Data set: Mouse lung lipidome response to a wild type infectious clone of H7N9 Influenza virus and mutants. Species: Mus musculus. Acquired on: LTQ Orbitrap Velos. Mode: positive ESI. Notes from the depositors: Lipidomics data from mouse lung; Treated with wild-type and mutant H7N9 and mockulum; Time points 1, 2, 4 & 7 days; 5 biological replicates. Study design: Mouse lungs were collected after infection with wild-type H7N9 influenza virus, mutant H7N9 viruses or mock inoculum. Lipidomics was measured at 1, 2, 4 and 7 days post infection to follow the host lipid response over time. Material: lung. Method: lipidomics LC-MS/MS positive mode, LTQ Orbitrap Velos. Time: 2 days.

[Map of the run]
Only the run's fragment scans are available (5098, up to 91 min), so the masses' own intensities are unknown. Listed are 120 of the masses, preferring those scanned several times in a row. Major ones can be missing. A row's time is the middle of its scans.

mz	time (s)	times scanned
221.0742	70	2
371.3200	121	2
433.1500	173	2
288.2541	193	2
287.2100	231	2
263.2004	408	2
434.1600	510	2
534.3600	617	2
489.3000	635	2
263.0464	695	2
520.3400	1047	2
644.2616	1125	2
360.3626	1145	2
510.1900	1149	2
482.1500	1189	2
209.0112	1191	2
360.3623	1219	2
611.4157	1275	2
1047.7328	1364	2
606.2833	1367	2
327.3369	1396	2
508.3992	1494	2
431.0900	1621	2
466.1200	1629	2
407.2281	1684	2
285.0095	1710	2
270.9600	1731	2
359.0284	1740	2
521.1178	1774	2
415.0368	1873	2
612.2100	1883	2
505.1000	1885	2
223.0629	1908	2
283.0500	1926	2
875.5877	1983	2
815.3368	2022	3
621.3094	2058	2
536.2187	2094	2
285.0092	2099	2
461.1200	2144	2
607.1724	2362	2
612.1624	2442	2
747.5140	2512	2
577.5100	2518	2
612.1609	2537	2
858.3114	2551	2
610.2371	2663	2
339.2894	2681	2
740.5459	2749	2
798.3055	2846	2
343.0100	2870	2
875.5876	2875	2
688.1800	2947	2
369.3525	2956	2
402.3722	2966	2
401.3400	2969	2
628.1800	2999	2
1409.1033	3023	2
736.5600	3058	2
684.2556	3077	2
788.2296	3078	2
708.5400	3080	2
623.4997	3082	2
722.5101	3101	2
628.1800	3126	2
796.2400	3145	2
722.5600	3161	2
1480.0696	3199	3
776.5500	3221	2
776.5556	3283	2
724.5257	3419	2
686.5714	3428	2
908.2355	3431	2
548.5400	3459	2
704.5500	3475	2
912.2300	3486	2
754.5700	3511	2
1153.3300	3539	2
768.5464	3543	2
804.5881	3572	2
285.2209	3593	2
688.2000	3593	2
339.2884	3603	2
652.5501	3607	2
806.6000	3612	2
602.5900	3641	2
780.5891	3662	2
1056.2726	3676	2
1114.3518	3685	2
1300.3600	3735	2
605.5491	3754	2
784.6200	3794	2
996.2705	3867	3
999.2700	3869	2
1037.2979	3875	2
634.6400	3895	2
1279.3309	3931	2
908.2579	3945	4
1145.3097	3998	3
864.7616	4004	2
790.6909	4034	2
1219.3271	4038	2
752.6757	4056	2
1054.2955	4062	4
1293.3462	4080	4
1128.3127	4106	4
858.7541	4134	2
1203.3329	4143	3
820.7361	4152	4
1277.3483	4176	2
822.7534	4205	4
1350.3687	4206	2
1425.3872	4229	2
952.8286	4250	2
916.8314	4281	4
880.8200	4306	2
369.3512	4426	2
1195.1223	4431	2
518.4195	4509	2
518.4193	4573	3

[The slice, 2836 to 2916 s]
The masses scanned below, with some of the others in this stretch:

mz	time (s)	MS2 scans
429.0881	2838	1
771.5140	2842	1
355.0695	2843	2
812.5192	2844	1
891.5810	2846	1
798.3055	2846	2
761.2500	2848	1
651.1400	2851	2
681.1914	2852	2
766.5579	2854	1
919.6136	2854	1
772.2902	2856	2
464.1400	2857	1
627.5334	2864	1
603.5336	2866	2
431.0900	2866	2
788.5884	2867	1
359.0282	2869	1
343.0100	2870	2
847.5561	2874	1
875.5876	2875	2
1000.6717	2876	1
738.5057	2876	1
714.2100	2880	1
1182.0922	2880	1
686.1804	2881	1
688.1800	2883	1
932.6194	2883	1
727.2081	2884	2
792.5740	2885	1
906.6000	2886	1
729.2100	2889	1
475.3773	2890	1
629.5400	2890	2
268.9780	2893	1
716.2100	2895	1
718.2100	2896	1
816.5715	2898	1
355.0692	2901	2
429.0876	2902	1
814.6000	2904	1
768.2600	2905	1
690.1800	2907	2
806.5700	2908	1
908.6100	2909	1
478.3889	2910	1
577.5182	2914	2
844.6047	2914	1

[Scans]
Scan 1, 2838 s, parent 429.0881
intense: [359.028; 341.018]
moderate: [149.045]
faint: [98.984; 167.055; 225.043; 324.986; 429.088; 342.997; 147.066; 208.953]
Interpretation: Likely siloxane background ion. Estimated probability 0.95.

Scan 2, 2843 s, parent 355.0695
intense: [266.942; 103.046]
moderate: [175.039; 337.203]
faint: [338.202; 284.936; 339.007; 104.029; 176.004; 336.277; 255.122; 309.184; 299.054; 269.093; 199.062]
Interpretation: Likely siloxane background ion. A better scan would help confirm this. Estimated probability 0.93.

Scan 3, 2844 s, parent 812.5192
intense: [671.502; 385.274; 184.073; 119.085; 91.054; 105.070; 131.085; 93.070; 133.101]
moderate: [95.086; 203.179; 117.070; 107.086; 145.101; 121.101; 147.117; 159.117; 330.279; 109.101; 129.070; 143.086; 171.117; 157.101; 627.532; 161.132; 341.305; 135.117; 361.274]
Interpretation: Composition C47H75NO8P+; not identified further. Estimated probability 1.00. Likely class: Glycerophospholipids.
Fragment ions: 91.054 C7H7+; 93.070 C7H9+; 95.086 C7H11+; 105.070 C8H9+; 107.086 C8H11+; 109.101 C8H13+; 117.070 C9H9+; 119.085 C9H11+; 121.101 C9H13+; 129.070 C10H9+; 131.085 C10H11+; 133.101 C10H13+; 135.117 C10H15+; 143.086 C11H11+; 145.101 C11H13+; 147.117 C11H15+; 157.101 C12H13+; 159.117 C12H15+; 161.132 C12H17+; 171.117 C13H15+; 184.073 C5H15NO4P+; 203.179 C15H23+; 330.279 C22H36NO+; 341.305 C21H41O3+; 361.274 C23H37O3+; 385.274 C25H37O3+; 627.532 C41H71O4+; 671.502 C45H67O4+

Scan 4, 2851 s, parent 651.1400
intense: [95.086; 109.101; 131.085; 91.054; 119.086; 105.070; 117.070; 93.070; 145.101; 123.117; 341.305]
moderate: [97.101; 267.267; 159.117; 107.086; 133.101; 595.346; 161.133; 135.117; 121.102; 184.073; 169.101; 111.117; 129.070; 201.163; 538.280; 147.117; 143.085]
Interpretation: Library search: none. Formula: undetermined. Fragments with one fitting formula: 169.101 C13H13+, 161.133 C12H17+, 159.117 C12H15+, 147.117 C11H15+, 145.101 C11H13+, 143.085 C11H11+, 135.117 C10H15+, 133.101 C10H13+, 131.085 C10H11+, 129.070 C10H9+, 123.117 C9H15+, 121.102 C9H13+, 119.086 C9H11+, 117.070 C9H9+, 111.117 C8H15+, 109.101 C8H13+, 107.086 C8H11+, 105.070 C8H9+, 97.101 C7H13+, 95.086 C7H11+, 93.070 C7H9+, 91.054 C7H7+. Commonly read as 91.054 (benzyl or tropylium), though other structures fit.

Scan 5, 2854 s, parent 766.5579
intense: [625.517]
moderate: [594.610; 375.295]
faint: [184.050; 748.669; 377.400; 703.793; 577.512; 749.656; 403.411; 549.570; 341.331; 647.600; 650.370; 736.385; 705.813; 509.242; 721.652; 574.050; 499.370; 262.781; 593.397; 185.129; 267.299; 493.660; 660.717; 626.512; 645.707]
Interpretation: Likely formula C40H77O10P ([M+NH4]+, ion C40H81NO10P+). Estimated probability 0.79. Likely class: Glycerophospholipids.
Fragment ions: 625.517 C34H74O7P+

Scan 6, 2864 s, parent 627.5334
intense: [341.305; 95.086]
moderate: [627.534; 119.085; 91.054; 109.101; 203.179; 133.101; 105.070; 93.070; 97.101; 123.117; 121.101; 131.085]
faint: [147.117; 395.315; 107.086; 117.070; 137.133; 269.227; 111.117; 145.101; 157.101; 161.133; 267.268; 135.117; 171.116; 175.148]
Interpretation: Best ion formula, uncertain: C41H71O4+.
Fragment ions: 91.054 C7H7+; 93.070 C7H9+; 95.086 C7H11+; 97.101 C7H13+; 105.070 C8H9+; 107.086 C8H11+; 109.101 C8H13+; 111.117 C8H15+; 117.070 C9H9+; 119.085 C9H11+; 121.101 C9H13+; 123.117 C9H15+; 131.085 C10H11+; 133.101 C10H13+; 135.117 C10H15+; 137.133 C10H17+; 145.101 C11H13+; 147.117 C11H15+; 157.101 C12H13+; 161.133 C12H17+; 171.116 C13H15+; 203.179 C15H23+; 267.268 C18H35O+; 269.227 C20H29+; 341.305 C21H41O3+; 395.315 C24H43O4+; 627.534 C41H71O4+ (precursor)

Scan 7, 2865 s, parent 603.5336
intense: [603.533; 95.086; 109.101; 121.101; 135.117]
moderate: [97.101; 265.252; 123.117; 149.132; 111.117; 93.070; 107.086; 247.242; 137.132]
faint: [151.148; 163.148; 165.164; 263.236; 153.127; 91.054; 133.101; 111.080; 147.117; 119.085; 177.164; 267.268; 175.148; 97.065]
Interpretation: Likely formula C39H72O5 ([M+H-H2O]+, ion C39H71O4+). Estimated probability 0.96. Likely class: Glycerolipids.
Fragment ions: 91.054 C7H7+; 93.070 C7H9+; 95.086 C7H11+; 97.101 C7H13+; 107.086 C8H11+; 109.101 C8H13+; 111.080 C7H11O+; 111.117 C8H15+; 119.085 C9H11+; 121.101 C9H13+; 123.117 C9H15+; 133.101 C10H13+; 135.117 C10H15+; 137.132 C10H17+; 147.117 C11H15+; 149.132 C11H17+; 151.148 C11H19+; 153.127 C10H17O+; 163.148 C12H19+; 165.164 C12H21+; 177.164 C13H21+; 247.242 C18H31+; 263.236 C18H31O+; 265.252 C18H33O+; 603.533 C39H71O4+ (precursor)

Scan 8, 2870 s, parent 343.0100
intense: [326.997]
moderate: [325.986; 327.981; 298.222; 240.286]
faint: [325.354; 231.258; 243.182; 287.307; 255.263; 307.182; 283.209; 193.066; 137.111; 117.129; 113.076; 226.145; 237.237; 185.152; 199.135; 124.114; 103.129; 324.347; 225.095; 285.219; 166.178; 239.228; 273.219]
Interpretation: Likely inorganic or metal-containing ion. A better scan would help confirm this. Estimated probability 0.78.

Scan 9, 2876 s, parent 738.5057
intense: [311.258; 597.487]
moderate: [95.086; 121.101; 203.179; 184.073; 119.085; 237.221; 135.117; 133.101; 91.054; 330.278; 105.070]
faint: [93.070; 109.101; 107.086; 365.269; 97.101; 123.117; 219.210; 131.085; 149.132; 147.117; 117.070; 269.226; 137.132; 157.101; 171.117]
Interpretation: Composition C41H73NO8P+; not identified further. Estimated probability 1.00. Likely class: Glycerophospholipids.
Fragment ions: 91.054 C7H7+; 93.070 C7H9+; 95.086 C7H11+; 97.101 C7H13+; 105.070 C8H9+; 107.086 C8H11+; 109.101 C8H13+; 117.070 C9H9+; 119.085 C9H11+; 121.101 C9H13+; 123.117 C9H15+; 131.085 C10H11+; 133.101 C10H13+; 135.117 C10H15+; 137.132 C10H17+; 147.117 C11H15+; 149.132 C11H17+; 184.073 C5H15NO4P+; 203.179 C15H23+; 219.210 C16H27+; 237.221 C16H29O+; 269.226 C20H29+; 311.258 C19H35O3+; 330.278 C22H36NO+; 365.269 C22H37O4+

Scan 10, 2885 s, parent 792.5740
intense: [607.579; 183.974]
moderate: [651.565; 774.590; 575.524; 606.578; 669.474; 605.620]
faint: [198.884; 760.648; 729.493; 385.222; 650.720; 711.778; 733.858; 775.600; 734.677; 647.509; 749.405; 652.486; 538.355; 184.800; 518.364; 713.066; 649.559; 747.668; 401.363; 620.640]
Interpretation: Best ion formula, uncertain: C42H83NO10P+. Estimated probability 0.84. Likely class: Glycerophospholipids.
Fragment ions: 385.222 C20H33O7+; 575.524 C34H71O6+; 605.620 C41H81O2+; 669.474 C34H70O10P+

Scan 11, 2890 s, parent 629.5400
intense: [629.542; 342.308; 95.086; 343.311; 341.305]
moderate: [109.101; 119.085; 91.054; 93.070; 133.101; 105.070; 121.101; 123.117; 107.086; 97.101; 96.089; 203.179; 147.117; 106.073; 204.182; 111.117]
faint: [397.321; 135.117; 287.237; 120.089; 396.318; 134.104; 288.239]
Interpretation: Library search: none. Formula: undetermined. Fragments with one fitting formula: 147.117 C11H15+, 135.117 C10H15+, 133.101 C10H13+, 123.117 C9H15+, 121.101 C9H13+, 119.085 C9H11+, 111.117 C8H15+, 109.101 C8H13+, 107.086 C8H11+, 105.070 C8H9+, 97.101 C7H13+, 95.086 C7H11+, 93.070 C7H9+, 91.054 C7H7+. Commonly read as 91.054 (benzyl or tropylium), though other structures fit.

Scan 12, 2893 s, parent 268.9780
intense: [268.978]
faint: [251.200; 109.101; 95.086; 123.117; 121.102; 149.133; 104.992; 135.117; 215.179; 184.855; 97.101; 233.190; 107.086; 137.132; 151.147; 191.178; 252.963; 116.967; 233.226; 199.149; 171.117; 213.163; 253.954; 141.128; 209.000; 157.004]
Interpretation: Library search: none. Formula: undetermined.

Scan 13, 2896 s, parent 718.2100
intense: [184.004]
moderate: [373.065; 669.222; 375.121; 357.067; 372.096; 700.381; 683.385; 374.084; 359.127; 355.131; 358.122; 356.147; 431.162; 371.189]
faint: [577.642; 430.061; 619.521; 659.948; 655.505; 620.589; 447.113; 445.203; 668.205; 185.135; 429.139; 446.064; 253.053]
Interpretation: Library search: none. Ranked ion formulas (unconfirmed): C29H40N3O16S+ 0.11.

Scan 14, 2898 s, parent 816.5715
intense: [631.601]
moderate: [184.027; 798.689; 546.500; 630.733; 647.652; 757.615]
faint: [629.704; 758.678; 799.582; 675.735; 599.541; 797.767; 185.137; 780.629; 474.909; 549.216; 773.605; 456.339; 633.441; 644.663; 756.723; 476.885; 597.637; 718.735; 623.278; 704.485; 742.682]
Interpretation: A weak lead: PS 38:2, C44H82NO10P, [M+H]+. A better scan would help confirm this. Estimated probability 0.66.
Fragment ions: 546.500 C32H69NO3P+; 599.541 C40H71O3+; 631.601 C42H79O3+

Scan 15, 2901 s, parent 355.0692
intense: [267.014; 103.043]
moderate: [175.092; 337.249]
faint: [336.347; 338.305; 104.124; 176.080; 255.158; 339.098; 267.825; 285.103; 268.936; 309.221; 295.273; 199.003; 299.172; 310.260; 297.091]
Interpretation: Likely siloxane background ion. A better scan would help confirm this. Estimated probability 0.93.

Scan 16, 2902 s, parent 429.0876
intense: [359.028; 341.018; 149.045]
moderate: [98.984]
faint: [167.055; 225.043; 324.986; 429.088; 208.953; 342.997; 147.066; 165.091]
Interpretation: Likely siloxane background ion. Estimated probability 0.95.

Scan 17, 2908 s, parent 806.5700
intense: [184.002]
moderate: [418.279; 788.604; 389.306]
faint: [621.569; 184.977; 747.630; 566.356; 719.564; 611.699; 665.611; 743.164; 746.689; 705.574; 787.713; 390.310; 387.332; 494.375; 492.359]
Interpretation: Likely the lipid PC 38:6 (C46H80NO8P, [M+H]+). Another ion of the same compound would help confirm this. Estimated probability 0.80.
Fragment ions: 389.306 C25H41O3+

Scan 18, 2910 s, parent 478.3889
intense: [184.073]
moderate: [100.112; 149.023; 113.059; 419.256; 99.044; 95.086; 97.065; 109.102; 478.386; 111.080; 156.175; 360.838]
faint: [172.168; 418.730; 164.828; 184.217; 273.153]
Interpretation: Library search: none. Formula: undetermined. Fragments with one fitting formula: 156.175 C10H22N+, 109.102 C8H13+, 100.112 C6H14N+, 99.044 C5H7O2+, 97.065 C6H9O+, 95.086 C7H11+.

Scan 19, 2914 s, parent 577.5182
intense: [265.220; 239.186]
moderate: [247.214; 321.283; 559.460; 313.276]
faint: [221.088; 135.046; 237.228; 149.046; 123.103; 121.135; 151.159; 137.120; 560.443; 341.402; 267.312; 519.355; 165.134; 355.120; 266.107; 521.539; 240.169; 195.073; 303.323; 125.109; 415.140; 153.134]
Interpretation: Composition C37H69O4+; not identified further. A better scan would help confirm this.

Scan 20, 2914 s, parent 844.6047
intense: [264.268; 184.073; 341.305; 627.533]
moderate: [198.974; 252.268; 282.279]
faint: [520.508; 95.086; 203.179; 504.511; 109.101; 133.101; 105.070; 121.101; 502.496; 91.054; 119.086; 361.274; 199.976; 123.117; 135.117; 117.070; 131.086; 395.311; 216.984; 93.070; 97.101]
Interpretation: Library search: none. Formula: undetermined. Fragments with one fitting formula: 109.101 C8H13+, 95.086 C7H11+.

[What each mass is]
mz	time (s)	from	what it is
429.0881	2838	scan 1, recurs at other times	probably a siloxane background ion (perhaps background, or a peak's tail)
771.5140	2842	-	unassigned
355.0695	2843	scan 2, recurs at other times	probably a siloxane background ion (perhaps background, or a peak's tail)
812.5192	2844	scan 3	C47H75NO8P+
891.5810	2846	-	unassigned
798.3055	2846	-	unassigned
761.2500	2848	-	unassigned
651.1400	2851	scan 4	unassigned
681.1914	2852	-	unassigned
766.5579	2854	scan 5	probably C40H77O10P [M+NH4]+
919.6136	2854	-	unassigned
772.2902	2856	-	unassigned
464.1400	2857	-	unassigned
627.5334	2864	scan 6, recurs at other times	tentatively C41H71O4+ (perhaps background, or a peak's tail)
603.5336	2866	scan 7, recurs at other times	probably C39H72O5 [M+H-H2O]+ (perhaps background, or a peak's tail)
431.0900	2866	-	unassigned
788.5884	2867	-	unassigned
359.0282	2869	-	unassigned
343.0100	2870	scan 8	probably an inorganic or metal-containing ion
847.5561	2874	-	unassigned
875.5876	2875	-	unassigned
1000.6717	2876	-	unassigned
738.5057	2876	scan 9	C41H73NO8P+
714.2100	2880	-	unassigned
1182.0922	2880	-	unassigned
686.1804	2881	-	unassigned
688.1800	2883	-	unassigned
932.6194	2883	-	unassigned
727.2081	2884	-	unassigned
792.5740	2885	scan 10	tentatively C42H83NO10P+
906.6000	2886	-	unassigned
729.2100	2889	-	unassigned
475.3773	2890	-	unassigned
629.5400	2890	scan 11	unassigned
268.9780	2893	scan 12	unassigned
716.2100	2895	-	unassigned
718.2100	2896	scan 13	unassigned
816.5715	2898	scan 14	tentatively PS 38:2, C44H82NO10P [M+H]+
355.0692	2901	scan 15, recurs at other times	probably a siloxane background ion (perhaps background, or a peak's tail)
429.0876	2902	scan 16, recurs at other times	probably a siloxane background ion (perhaps background, or a peak's tail)
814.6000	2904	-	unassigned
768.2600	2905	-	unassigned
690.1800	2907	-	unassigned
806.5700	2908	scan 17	likely PC 38:6, C46H80NO8P [M+H]+
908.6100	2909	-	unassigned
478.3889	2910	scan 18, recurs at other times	unassigned (perhaps background, or a peak's tail)
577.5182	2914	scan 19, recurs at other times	probably C37H69O4+ (perhaps background, or a peak's tail)
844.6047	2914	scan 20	unassigned